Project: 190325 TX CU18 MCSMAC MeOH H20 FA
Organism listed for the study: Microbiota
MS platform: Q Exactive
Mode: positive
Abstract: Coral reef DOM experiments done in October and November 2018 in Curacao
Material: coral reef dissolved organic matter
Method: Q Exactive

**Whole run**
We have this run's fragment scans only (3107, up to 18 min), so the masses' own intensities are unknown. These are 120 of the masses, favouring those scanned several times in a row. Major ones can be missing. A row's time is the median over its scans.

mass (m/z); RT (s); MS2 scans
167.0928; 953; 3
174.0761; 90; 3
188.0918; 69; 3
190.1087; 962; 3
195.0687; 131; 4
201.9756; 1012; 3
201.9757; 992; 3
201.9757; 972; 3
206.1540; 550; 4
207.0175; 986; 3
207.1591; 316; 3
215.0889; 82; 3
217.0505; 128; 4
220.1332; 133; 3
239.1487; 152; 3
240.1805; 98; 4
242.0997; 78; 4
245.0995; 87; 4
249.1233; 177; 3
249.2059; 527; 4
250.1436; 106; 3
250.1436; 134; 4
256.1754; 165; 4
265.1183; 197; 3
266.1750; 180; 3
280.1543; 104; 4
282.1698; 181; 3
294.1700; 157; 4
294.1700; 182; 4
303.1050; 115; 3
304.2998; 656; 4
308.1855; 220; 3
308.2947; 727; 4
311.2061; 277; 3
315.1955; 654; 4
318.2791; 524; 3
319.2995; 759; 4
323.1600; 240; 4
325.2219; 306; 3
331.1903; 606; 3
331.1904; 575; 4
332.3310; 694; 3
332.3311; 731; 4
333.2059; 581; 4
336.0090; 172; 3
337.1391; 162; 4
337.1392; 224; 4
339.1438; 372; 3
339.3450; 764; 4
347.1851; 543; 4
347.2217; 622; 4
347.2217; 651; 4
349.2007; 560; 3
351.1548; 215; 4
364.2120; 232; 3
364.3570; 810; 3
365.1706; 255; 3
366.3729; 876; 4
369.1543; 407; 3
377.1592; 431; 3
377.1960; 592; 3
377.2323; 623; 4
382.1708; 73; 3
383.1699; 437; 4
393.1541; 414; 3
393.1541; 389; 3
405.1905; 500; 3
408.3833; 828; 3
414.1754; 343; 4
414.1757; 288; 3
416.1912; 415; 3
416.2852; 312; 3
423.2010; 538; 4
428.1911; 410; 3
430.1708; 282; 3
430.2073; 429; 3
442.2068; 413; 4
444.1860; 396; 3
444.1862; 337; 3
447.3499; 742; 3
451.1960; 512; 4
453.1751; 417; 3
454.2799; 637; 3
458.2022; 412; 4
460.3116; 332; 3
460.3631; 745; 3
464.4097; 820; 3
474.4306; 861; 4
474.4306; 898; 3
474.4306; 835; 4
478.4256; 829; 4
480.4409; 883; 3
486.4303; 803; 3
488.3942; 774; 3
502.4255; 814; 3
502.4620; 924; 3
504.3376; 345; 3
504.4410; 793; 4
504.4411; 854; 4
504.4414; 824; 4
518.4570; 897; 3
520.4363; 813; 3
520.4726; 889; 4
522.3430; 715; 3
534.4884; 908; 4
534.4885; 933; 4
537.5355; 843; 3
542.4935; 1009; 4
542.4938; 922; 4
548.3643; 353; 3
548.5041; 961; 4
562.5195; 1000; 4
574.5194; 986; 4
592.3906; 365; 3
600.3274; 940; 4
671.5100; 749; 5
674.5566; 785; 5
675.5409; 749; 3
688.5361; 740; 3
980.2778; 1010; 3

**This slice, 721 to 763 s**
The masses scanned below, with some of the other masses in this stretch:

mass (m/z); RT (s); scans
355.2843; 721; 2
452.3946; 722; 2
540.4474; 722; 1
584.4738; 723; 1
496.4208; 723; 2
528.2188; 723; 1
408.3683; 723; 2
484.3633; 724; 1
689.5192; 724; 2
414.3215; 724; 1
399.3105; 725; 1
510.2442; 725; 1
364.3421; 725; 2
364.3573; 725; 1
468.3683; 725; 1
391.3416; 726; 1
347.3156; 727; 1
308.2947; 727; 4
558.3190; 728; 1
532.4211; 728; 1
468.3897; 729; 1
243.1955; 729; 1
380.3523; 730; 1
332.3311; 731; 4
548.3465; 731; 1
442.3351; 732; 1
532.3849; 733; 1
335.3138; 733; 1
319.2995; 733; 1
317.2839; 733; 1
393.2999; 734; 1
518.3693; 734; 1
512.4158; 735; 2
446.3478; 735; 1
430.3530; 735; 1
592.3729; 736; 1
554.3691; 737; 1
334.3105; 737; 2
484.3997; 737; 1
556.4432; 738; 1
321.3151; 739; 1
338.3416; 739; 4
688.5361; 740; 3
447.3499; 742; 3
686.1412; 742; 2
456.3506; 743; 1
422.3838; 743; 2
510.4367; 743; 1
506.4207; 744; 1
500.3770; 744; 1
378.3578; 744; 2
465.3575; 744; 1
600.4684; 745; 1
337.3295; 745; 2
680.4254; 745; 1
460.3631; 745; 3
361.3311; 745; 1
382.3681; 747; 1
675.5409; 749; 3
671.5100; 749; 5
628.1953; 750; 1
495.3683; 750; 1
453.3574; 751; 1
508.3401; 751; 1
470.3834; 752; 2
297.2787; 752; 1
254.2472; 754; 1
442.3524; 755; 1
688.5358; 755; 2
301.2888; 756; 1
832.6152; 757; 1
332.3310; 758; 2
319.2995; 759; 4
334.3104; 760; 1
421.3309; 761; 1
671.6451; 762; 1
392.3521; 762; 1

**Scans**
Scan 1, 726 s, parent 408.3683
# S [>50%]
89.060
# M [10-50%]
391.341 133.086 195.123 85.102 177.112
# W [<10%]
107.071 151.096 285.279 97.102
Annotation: Tentatively 2-[2-[2-(2-tetradecoxyethoxy)ethoxy]ethoxy]ethanol, CCCCCCCCCCCCCCOCCOCCOCCOCCO or a related isomer (C22H46O5, [M+NH4]+). Likely class: Organooxygen compounds.
Assigned peaks: 195.123 C8H19O5+ | 151.096 C6H15O4+ | 107.071 C4H11O3+ | 85.102 C6H13+

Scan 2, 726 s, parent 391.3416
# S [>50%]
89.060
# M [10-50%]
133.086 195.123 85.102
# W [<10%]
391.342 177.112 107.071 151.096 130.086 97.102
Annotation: Appears at about the same time as scan 1, and the two masses fit one molecule, C22H46O5, as [M+NH4]+ there and [M+H]+ here. That would make the ion C22H47O5+.
Assigned peaks: 391.342 precursor | 195.123 C8H19O5+ | 151.096 C6H15O4+ | 107.071 C4H11O3+ | 85.102 C6H13+

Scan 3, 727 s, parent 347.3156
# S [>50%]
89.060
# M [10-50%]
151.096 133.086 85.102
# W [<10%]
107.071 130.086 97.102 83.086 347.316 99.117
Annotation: Composition C20H43O4+; not identified further. Likely class: Organooxygen compounds.
Assigned peaks: 347.316 precursor | 151.096 C6H15O4+ | 107.071 C4H11O3+ | 85.102 C6H13+

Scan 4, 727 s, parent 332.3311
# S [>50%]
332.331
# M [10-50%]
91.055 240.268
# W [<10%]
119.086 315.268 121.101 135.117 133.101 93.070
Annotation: [M]+ of C23H42N: Benzyl-dimethyl-tetradecylammonium, CCCCCCCCCCCCCC[N+](C)(C)Cc1ccccc1, or an isomer much like it. Likely class: Benzene and substituted derivatives.
Assigned peaks: 332.331 precursor | 240.268 C16H34N+ (C7H8 lost) | 91.055 C7H7+

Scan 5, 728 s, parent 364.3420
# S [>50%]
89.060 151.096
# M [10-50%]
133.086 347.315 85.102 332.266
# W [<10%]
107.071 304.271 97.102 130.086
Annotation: Tentatively 2-[2-(2-tetradecoxyethoxy)ethoxy]ethanol, CCCCCCCCCCCCCCOCCOCCOCCO or a related isomer (C20H42O4, [M+NH4]+). Likely class: Organooxygen compounds.
Assigned peaks: 347.315 C20H43O4+ (NH3 lost) | 151.096 C6H15O4+ | 107.071 C4H11O3+ | 85.102 C6H13+

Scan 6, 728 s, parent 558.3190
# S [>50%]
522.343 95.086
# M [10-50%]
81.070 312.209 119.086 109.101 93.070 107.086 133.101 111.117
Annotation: Losses from the precursor: HCl to 522.343. By mass alone: 133.101 C10H13+, 119.086 C9H11+, 111.117 C8H15+, 109.101 C8H13+, 107.086 C8H11+, 95.086 C7H11+, 93.070 C7H9+, 81.070 C6H9+. No confident formula. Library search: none.

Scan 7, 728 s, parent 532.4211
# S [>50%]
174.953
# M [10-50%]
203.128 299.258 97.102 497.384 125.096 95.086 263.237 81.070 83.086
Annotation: Ion C29H58NO7+, likely [M+NH4]+ of C29H54O7; structure open. Likely class: Fatty Acyls.
Assigned peaks: 497.384 C29H53O6+ (H2O + NH3 lost) | 299.258 C18H35O3+ | 263.237 C18H31O+ | 203.128 C10H19O4+ | 125.096 C8H13O+ | 97.102 C7H13+ | 95.086 C7H11+ | 83.086 C6H11+ | 81.070 C6H9+

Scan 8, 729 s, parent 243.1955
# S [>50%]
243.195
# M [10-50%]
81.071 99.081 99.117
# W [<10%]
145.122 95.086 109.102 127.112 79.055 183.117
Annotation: Composition C14H27O3+; not identified further.
Assigned peaks: 243.195 precursor | 145.122 C8H17O2+ (C6H10O lost) | 127.112 C8H15O+ | 109.102 C8H13+ | 99.117 C7H15+ | 99.081 C6H11O+ | 95.086 C7H11+ | 81.071 C6H9+ | 79.055 C6H7+

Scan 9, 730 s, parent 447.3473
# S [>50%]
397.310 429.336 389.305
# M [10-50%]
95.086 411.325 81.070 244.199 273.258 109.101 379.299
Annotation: Composition C28H47O4+; not identified further.
Assigned peaks: 429.336 C28H45O3+ (H2O lost) | 397.310 C27H41O2+ | 379.299 C27H39O+ | 273.258 C20H33+ | 109.101 C8H13+ | 95.086 C7H11+ | 81.070 C6H9+

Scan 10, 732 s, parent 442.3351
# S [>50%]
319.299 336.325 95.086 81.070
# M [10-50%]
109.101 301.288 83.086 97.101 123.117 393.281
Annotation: By mass alone: 123.117 C9H15+, 109.101 C8H13+, 97.101 C7H13+, 95.086 C7H11+, 83.086 C6H11+, 81.070 C6H9+. No confident formula. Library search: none.

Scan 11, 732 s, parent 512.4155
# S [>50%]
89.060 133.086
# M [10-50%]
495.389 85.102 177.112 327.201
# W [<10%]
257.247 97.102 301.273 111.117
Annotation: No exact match. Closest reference: Polidocanol, CCCCCCCCCCCCOCCOCCOCCOCCOCCOCCOCCOCCOCCO ([M+NH4]+ 600.4681), shifted by -88.0524 (-C4H8O2). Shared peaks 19, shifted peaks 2. That gives C26H54O8 ([M+NH4]+). Treat the relationship as a lead only.
Assigned peaks: 495.389 C26H55O8+ (NH3 lost) | 327.201 C14H31O8+ | 257.247 C16H33O2+ | 177.112 C8H17O4+ | 133.086 C6H13O3+ | 111.117 C8H15+ | 97.102 C7H13+ | 89.060 C4H9O2+ | 85.102 C6H13+

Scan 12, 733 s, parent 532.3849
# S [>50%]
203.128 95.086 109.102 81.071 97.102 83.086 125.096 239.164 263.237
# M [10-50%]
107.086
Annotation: Ion formula probably C28H54NO8+. This spectrum alone may not be enough to confirm it.
Assigned peaks: 263.237 C18H31O+ | 239.164 C14H23O3+ | 203.128 C10H19O4+ | 125.096 C8H13O+ | 109.102 C8H13+ | 107.086 C8H11+ | 97.102 C7H13+ | 95.086 C7H11+ | 83.086 C6H11+ | 81.071 C6H9+

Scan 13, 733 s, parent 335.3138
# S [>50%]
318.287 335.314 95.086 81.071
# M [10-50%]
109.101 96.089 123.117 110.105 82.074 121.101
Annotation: Composition C22H40NO+; not identified further. The selected precursor is its M+1 isotope peak.

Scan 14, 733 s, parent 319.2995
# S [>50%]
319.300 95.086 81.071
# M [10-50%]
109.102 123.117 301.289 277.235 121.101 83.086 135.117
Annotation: Composition C22H39O+; not identified further. Likely class: Fatty Acyls.
Assigned peaks: 319.300 precursor | 301.289 C22H37+ (H2O lost) | 135.117 C10H15+ | 123.117 C9H15+ | 121.101 C9H13+ | 109.102 C8H13+ | 95.086 C7H11+ | 83.086 C6H11+ | 81.071 C6H9+

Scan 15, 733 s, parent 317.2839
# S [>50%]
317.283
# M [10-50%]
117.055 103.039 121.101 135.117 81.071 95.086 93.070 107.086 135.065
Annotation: Ion formula probably C22H37O+.
Assigned peaks: 317.283 precursor | 135.117 C10H15+ | 121.101 C9H13+ | 107.086 C8H11+ | 95.086 C7H11+ | 93.070 C7H9+ | 81.071 C6H9+

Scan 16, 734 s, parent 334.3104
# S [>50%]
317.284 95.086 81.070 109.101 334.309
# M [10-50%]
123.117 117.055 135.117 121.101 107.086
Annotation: Composition C22H40NO+; not identified further.
Assigned peaks: 334.309 precursor | 317.284 C22H37O+ (NH3 lost) | 135.117 C10H15+ | 123.117 C9H15+ | 121.101 C9H13+ | 109.101 C8H13+ | 107.086 C8H11+ | 95.086 C7H11+ | 81.070 C6H9+

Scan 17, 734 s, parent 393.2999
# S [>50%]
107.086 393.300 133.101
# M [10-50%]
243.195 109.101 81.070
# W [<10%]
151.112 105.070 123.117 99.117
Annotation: Composition C24H41O4+; not identified further.
Assigned peaks: 393.300 precursor | 243.195 C14H27O3+ | 151.112 C10H15O+ | 133.101 C10H13+ | 123.117 C9H15+ | 109.101 C8H13+ | 107.086 C8H11+ | 105.070 C8H9+ | 99.117 C7H15+ | 81.070 C6H9+

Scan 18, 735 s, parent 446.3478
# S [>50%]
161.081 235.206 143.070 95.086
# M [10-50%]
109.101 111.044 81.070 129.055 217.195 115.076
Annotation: Ion C24H48NO6+, likely [M+NH4]+ of C24H44O6; structure open.
Assigned peaks: 235.206 C16H27O+ | 217.195 C16H25+ | 161.081 C7H13O4+ | 143.070 C7H11O3+ | 129.055 C6H9O3+ | 115.076 C6H11O2+ | 111.044 C6H7O2+ | 109.101 C8H13+ | 95.086 C7H11+ | 81.070 C6H9+

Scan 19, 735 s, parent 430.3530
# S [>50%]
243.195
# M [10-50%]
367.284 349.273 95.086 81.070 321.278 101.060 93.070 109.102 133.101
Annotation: Ion formula probably C24H48NO5+.
Assigned peaks: 367.284 C22H39O4+ | 349.273 C22H37O3+ | 243.195 C14H27O3+ | 133.101 C10H13+ | 109.102 C8H13+ | 101.060 C5H9O2+ | 95.086 C7H11+ | 93.070 C7H9+ | 81.070 C6H9+

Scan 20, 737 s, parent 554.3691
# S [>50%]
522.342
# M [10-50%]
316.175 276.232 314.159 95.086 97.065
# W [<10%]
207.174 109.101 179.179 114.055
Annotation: Ion C30H52NO8+, likely [M+H]+ of C30H51NO8; structure open. Likely class: Peptidomimetics.
Assigned peaks: 522.342 C29H48NO7+ (CH4O lost) | 276.232 C18H30NO+ | 207.174 C14H23O+ | 179.179 C13H23+ | 114.055 C5H8NO2+ | 109.101 C8H13+ | 97.065 C6H9O+ | 95.086 C7H11+

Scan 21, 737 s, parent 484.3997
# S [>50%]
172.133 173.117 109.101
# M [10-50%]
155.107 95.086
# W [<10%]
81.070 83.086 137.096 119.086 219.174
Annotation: Ion formula probably C28H54NO5+.
Assigned peaks: 219.174 C15H23O+ | 173.117 C9H17O3+ | 172.133 C9H18NO2+ | 155.107 C9H15O2+ | 137.096 C9H13O+ | 119.086 C9H11+ | 109.101 C8H13+ | 95.086 C7H11+ | 83.086 C6H11+ | 81.070 C6H9+

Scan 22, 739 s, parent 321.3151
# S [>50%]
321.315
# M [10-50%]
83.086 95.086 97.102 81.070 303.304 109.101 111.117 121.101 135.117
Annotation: Composition C22H41O+; not identified further. Likely class: Fatty Acyls.
Assigned peaks: 321.315 precursor | 135.117 C10H15+ | 121.101 C9H13+ | 111.117 C8H15+ | 109.101 C8H13+ | 97.102 C7H13+ | 95.086 C7H11+ | 83.086 C6H11+ | 81.070 C6H9+

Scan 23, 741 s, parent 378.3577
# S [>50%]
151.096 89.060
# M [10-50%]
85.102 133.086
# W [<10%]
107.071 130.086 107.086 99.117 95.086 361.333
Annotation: Tentatively 2-[2-(2-pentadecoxyethoxy)ethoxy]ethanol, CCCCCCCCCCCCCCCOCCOCCOCCO or a related isomer (C21H44O4, [M+NH4]+). Likely class: Organooxygen compounds.
Assigned peaks: 151.096 C6H15O4+ | 107.071 C4H11O3+ | 85.102 C6H13+

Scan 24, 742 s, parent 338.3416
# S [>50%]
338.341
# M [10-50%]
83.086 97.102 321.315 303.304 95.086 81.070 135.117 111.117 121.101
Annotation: FA 22:1 amide, C22H43NO, [M+H]+ (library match). Belongs to fatty acid amide.
Assigned peaks: 338.341 precursor | 135.117 C10H15+ | 121.101 C9H13+ | 111.117 C8H15+ | 97.102 C7H13+ | 95.086 C7H11+ | 83.086 C6H11+ | 81.070 C6H9+

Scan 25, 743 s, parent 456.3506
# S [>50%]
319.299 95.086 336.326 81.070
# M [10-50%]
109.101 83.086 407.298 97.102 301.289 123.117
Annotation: Ion formula probably C26H50NO3S+.
Assigned peaks: 407.298 C25H43O2S+ | 319.299 C22H39O+ | 123.117 C9H15+ | 109.101 C8H13+ | 97.102 C7H13+ | 95.086 C7H11+ | 83.086 C6H11+ | 81.070 C6H9+

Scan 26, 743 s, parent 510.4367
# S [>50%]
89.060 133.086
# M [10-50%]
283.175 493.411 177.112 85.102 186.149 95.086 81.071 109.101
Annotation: Ion C27H60NO7+, likely [M+NH4]+ of C27H56O7; structure open. Likely class: Organooxygen compounds.
Assigned peaks: 493.411 C27H57O7+ (NH3 lost) | 186.149 C10H20NO2+ | 109.101 C8H13+ | 95.086 C7H11+ | 85.102 C6H13+ | 81.071 C6H9+
Chance of each structure for C27H56O7 [M+NH4]+: CCCCCCCCCCCCCCCOCCOCCOCCOCCOCCOCCO: 52% | none of these: 48%

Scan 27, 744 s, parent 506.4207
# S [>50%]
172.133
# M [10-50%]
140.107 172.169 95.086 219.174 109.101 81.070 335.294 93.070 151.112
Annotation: Ion formula probably C31H56NO4+.
Assigned peaks: 335.294 C22H39O2+ | 219.174 C15H23O+ | 172.169 C10H22NO+ | 172.133 C9H18NO2+ | 151.112 C10H15O+ | 140.107 C8H14NO+ | 109.101 C8H13+ | 95.086 C7H11+ | 93.070 C7H9+ | 81.070 C6H9+

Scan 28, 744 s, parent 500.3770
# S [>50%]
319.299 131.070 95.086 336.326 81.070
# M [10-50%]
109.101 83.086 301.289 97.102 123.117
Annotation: Formula candidates: C28H54NO4S+, score 0.81. The first would be C28H53NO4S as [M+H]+. Assuming C28H54NO4S+: assigned ions: 336.326 C22H42NO+, 319.299 C22H39O+, 301.289 C22H37+, 131.070 C6H11O3+, 123.117 C9H15+, 109.101 C8H13+, 97.102 C7H13+, 95.086 C7H11+, 83.086 C6H11+, 81.070 C6H9+. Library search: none.

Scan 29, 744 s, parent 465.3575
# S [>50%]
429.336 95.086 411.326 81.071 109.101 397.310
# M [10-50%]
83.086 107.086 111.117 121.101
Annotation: Composition C28H49O5+; not identified further.
Assigned peaks: 411.326 C28H43O2+ (3 H2O lost) | 397.310 C27H41O2+ | 121.101 C9H13+ | 111.117 C8H15+ | 109.101 C8H13+ | 107.086 C8H11+ | 95.086 C7H11+ | 83.086 C6H11+ | 81.071 C6H9+

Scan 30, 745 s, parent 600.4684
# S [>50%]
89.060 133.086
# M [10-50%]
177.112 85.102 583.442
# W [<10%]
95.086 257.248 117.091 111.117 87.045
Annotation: Tentative: Polidocanol (C30H62O10, [M+NH4]+), C(COCCOCCOCCO)OCCOCCOCCOCCOCCOCCCCCCCCCCCC, or a close isomer. Branching and double-bond position are not determined by this spectrum. Class: Organooxygen compounds.
Assigned peaks: 583.442 C30H63O10+ (NH3 lost) | 257.248 C16H33O2+ | 177.112 C8H17O4+ | 133.086 C6H13O3+ | 117.091 C6H13O2+ | 111.117 C8H15+ | 89.060 C4H9O2+ | 87.045 C4H7O2+ | 85.102 C6H13+

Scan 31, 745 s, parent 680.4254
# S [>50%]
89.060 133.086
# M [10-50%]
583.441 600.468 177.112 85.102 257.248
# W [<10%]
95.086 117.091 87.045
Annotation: Tentatively CCCCCCCCCCCCOCCOCCOCCOCCOCCOCCOCCOCCOCCOS(=O)(=O)O or a related isomer (C30H62O13S, [M+NH4]+). Likely class: Organic sulfuric acids and derivatives.
Assigned peaks: 583.441 C30H63O10+ (H3NO3S lost) | 257.248 C16H33O2+ | 177.112 C8H17O4+ | 133.086 C6H13O3+ | 117.091 C6H13O2+ | 95.086 C7H11+ | 89.060 C4H9O2+ | 87.045 C4H7O2+ | 85.102 C6H13+

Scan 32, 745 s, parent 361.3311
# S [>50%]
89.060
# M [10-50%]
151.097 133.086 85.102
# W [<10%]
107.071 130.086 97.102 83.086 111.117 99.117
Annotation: Comes out with scan 23, and together they fit one molecule, C21H44O4, as [M+NH4]+ there and [M+H]+ here. So this ion is probably C21H45O4+.
Assigned peaks: 151.097 C6H15O4+ | 107.071 C4H11O3+ | 85.102 C6H13+

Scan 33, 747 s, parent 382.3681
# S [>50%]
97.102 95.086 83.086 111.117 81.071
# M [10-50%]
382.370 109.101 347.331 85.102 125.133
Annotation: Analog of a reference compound (NCCCCCCCCCCCCCCCC(=O)C1CCCCC1); mass difference +44.0262, +C2H4O. 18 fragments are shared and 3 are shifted. That gives C24H47NO2 ([M+H]+). Treat the relationship as a lead only.
Assigned peaks: 382.370 precursor | 347.331 C24H43O+ (H2O + NH3 lost) | 125.133 C9H17+ | 111.117 C8H15+ | 109.101 C8H13+ | 97.102 C7H13+ | 95.086 C7H11+ | 85.102 C6H13+ | 83.086 C6H11+ | 81.071 C6H9+

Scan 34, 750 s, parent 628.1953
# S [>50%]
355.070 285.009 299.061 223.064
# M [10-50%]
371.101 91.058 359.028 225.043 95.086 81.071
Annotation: Likely siloxane background ion.

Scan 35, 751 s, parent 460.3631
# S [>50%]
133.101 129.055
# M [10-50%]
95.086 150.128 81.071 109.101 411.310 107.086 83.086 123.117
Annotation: Ion formula probably C25H50NO6+.
Assigned peaks: 411.310 C24H43O5+ | 150.128 C10H16N+ | 133.101 C10H13+ | 129.055 C6H9O3+ | 123.117 C9H15+ | 109.101 C8H13+ | 107.086 C8H11+ | 95.086 C7H11+ | 83.086 C6H11+ | 81.071 C6H9+

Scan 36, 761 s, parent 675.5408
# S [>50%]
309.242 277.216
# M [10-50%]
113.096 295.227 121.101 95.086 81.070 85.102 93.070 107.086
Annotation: Formula candidates: C38H75O9+, score 0.87. The first would be C38H74O9 as [M+H]+. Assuming C38H75O9+: fragment formulas: 309.242 C19H33O3+, 295.227 C18H31O3+, 277.216 C18H29O2+, 121.101 C9H13+, 113.096 C7H13O+, 107.086 C8H11+, 95.086 C7H11+, 93.070 C7H9+, 85.102 C6H13+, 81.070 C6H9+. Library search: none.

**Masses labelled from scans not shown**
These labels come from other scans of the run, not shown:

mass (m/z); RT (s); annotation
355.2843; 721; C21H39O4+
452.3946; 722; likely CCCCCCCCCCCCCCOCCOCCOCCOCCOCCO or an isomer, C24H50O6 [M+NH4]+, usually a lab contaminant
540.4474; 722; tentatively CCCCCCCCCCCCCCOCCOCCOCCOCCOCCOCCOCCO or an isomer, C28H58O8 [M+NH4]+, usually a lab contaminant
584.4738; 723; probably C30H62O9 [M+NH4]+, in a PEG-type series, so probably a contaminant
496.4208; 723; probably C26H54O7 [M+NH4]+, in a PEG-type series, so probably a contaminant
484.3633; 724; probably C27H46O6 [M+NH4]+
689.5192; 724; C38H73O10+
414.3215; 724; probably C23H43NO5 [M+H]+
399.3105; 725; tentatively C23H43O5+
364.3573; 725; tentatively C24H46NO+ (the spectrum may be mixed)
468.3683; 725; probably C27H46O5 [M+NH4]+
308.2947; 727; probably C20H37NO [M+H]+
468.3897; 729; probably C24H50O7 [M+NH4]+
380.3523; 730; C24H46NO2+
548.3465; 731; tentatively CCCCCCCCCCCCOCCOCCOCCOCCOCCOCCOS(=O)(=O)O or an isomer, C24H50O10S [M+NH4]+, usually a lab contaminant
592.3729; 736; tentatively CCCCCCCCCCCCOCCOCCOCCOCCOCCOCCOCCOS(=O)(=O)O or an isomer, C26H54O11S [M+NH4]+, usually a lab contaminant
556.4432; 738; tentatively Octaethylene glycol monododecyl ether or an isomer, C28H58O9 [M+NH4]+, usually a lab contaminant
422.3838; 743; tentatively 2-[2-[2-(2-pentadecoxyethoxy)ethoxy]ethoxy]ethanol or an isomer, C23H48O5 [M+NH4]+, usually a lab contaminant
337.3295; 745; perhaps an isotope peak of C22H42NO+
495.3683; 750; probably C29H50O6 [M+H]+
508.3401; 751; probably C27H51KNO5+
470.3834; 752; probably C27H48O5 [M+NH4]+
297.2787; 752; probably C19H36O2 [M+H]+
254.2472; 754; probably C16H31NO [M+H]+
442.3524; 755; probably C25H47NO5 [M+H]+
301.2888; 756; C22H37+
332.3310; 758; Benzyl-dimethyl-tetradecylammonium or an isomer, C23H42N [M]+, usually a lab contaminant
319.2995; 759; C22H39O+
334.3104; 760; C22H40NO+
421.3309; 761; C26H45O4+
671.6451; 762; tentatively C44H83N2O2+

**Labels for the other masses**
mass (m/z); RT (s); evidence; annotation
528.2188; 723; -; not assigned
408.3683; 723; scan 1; tentatively 2-[2-[2-(2-tetradecoxyethoxy)ethoxy]ethoxy]ethanol or an isomer, C22H46O5 [M+NH4]+, usually a lab contaminant
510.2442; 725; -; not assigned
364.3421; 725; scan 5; tentatively 2-[2-(2-tetradecoxyethoxy)ethoxy]ethanol or an isomer, C20H42O4 [M+NH4]+, usually a lab contaminant
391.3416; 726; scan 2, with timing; probably [M+H]+ of the molecule that gives 408.3683 (C22H46O5), usually a lab contaminant
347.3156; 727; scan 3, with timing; probably [M+H]+ of the molecule that gives 364.3421 (tentatively 2-[2-(2-tetradecoxyethoxy)ethoxy]ethanol or an isomer), usually a lab contaminant
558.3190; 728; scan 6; not assigned
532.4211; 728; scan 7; probably C29H54O7 [M+NH4]+
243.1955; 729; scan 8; C14H27O3+
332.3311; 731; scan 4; Benzyl-dimethyl-tetradecylammonium or an isomer, C23H42N [M]+, usually a lab contaminant
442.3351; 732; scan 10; not assigned
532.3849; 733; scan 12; tentatively C28H54NO8+
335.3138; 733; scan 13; perhaps an isotope peak of C22H40NO+
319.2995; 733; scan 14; C22H39O+
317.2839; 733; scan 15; tentatively C22H37O+
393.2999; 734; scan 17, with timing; probably [M+H-2H2O]+ of the molecule that gives 446.3478 (C24H44O6)
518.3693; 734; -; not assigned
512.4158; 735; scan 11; probably C26H54O8 [M+NH4]+
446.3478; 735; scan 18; probably C24H44O6 [M+NH4]+
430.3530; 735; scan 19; tentatively C24H48NO5+
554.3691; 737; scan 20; probably C30H51NO8 [M+H]+
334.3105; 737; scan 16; C22H40NO+
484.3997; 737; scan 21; tentatively C28H54NO5+
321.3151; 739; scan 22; C22H41O+
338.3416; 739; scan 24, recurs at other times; putatively FA 22:1 amide, C22H43NO [M+H]+, usually a lab contaminant (perhaps background, or a peak's tail)
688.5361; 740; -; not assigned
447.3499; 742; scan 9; C28H47O4+
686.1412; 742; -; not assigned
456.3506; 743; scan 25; tentatively C26H50NO3S+
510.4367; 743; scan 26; probably C27H56O7 [M+NH4]+
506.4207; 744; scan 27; tentatively C31H56NO4+
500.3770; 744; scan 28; not assigned
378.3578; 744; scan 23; tentatively 2-[2-(2-pentadecoxyethoxy)ethoxy]ethanol or an isomer, C21H44O4 [M+NH4]+, usually a lab contaminant
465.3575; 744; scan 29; C28H49O5+
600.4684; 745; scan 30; tentatively Polidocanol or an isomer, C30H62O10 [M+NH4]+, usually a lab contaminant
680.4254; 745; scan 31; tentatively CCCCCCCCCCCCOCCOCCOCCOCCOCCOCCOCCOCCOCCOS(=O)(=O)O or an isomer, C30H62O13S [M+NH4]+, usually a lab contaminant
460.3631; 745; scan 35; tentatively C25H50NO6+
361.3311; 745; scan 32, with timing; probably [M+H]+ of the molecule that gives 378.3578 (tentatively 2-[2-(2-pentadecoxyethoxy)ethoxy]ethanol or an isomer), usually a lab contaminant
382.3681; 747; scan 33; probably C24H47NO2 [M+H]+
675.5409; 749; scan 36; not assigned
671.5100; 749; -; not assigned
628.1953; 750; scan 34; probably a siloxane background ion
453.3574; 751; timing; probably [M+H]+ of the molecule that gives 470.3834 (C27H48O5)
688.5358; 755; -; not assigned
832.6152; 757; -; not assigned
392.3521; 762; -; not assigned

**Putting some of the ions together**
- At 723 s, 2 masses probably come from one molecule, tentatively 2-[2-[2-(2-tetradecoxyethoxy)ethoxy]ethoxy]ethanol or an isomer (C22H46O5), usually a lab contaminant: 408.3683 [M+NH4]+ and 391.3416 [M+H]+.
- At 725 s, 2 masses probably come from one molecule, tentatively 2-[2-(2-tetradecoxyethoxy)ethoxy]ethanol or an isomer (C20H42O4), usually a lab contaminant: 364.3421 [M+NH4]+ and 347.3156 [M+H]+.
- At 735 s, 2 masses probably come from one molecule, C24H44O6: 446.3478 [M+NH4]+ and 393.2999 [M+H-2H2O]+.
- At 744 s, 2 masses probably come from one molecule, tentatively 2-[2-(2-pentadecoxyethoxy)ethoxy]ethanol or an isomer (C21H44O4), usually a lab contaminant: 378.3578 [M+NH4]+ and 361.3311 [M+H]+.
- At 752 s, 2 masses probably come from one molecule, C27H48O5: 470.3834 [M+NH4]+ and 453.3574 [M+H]+.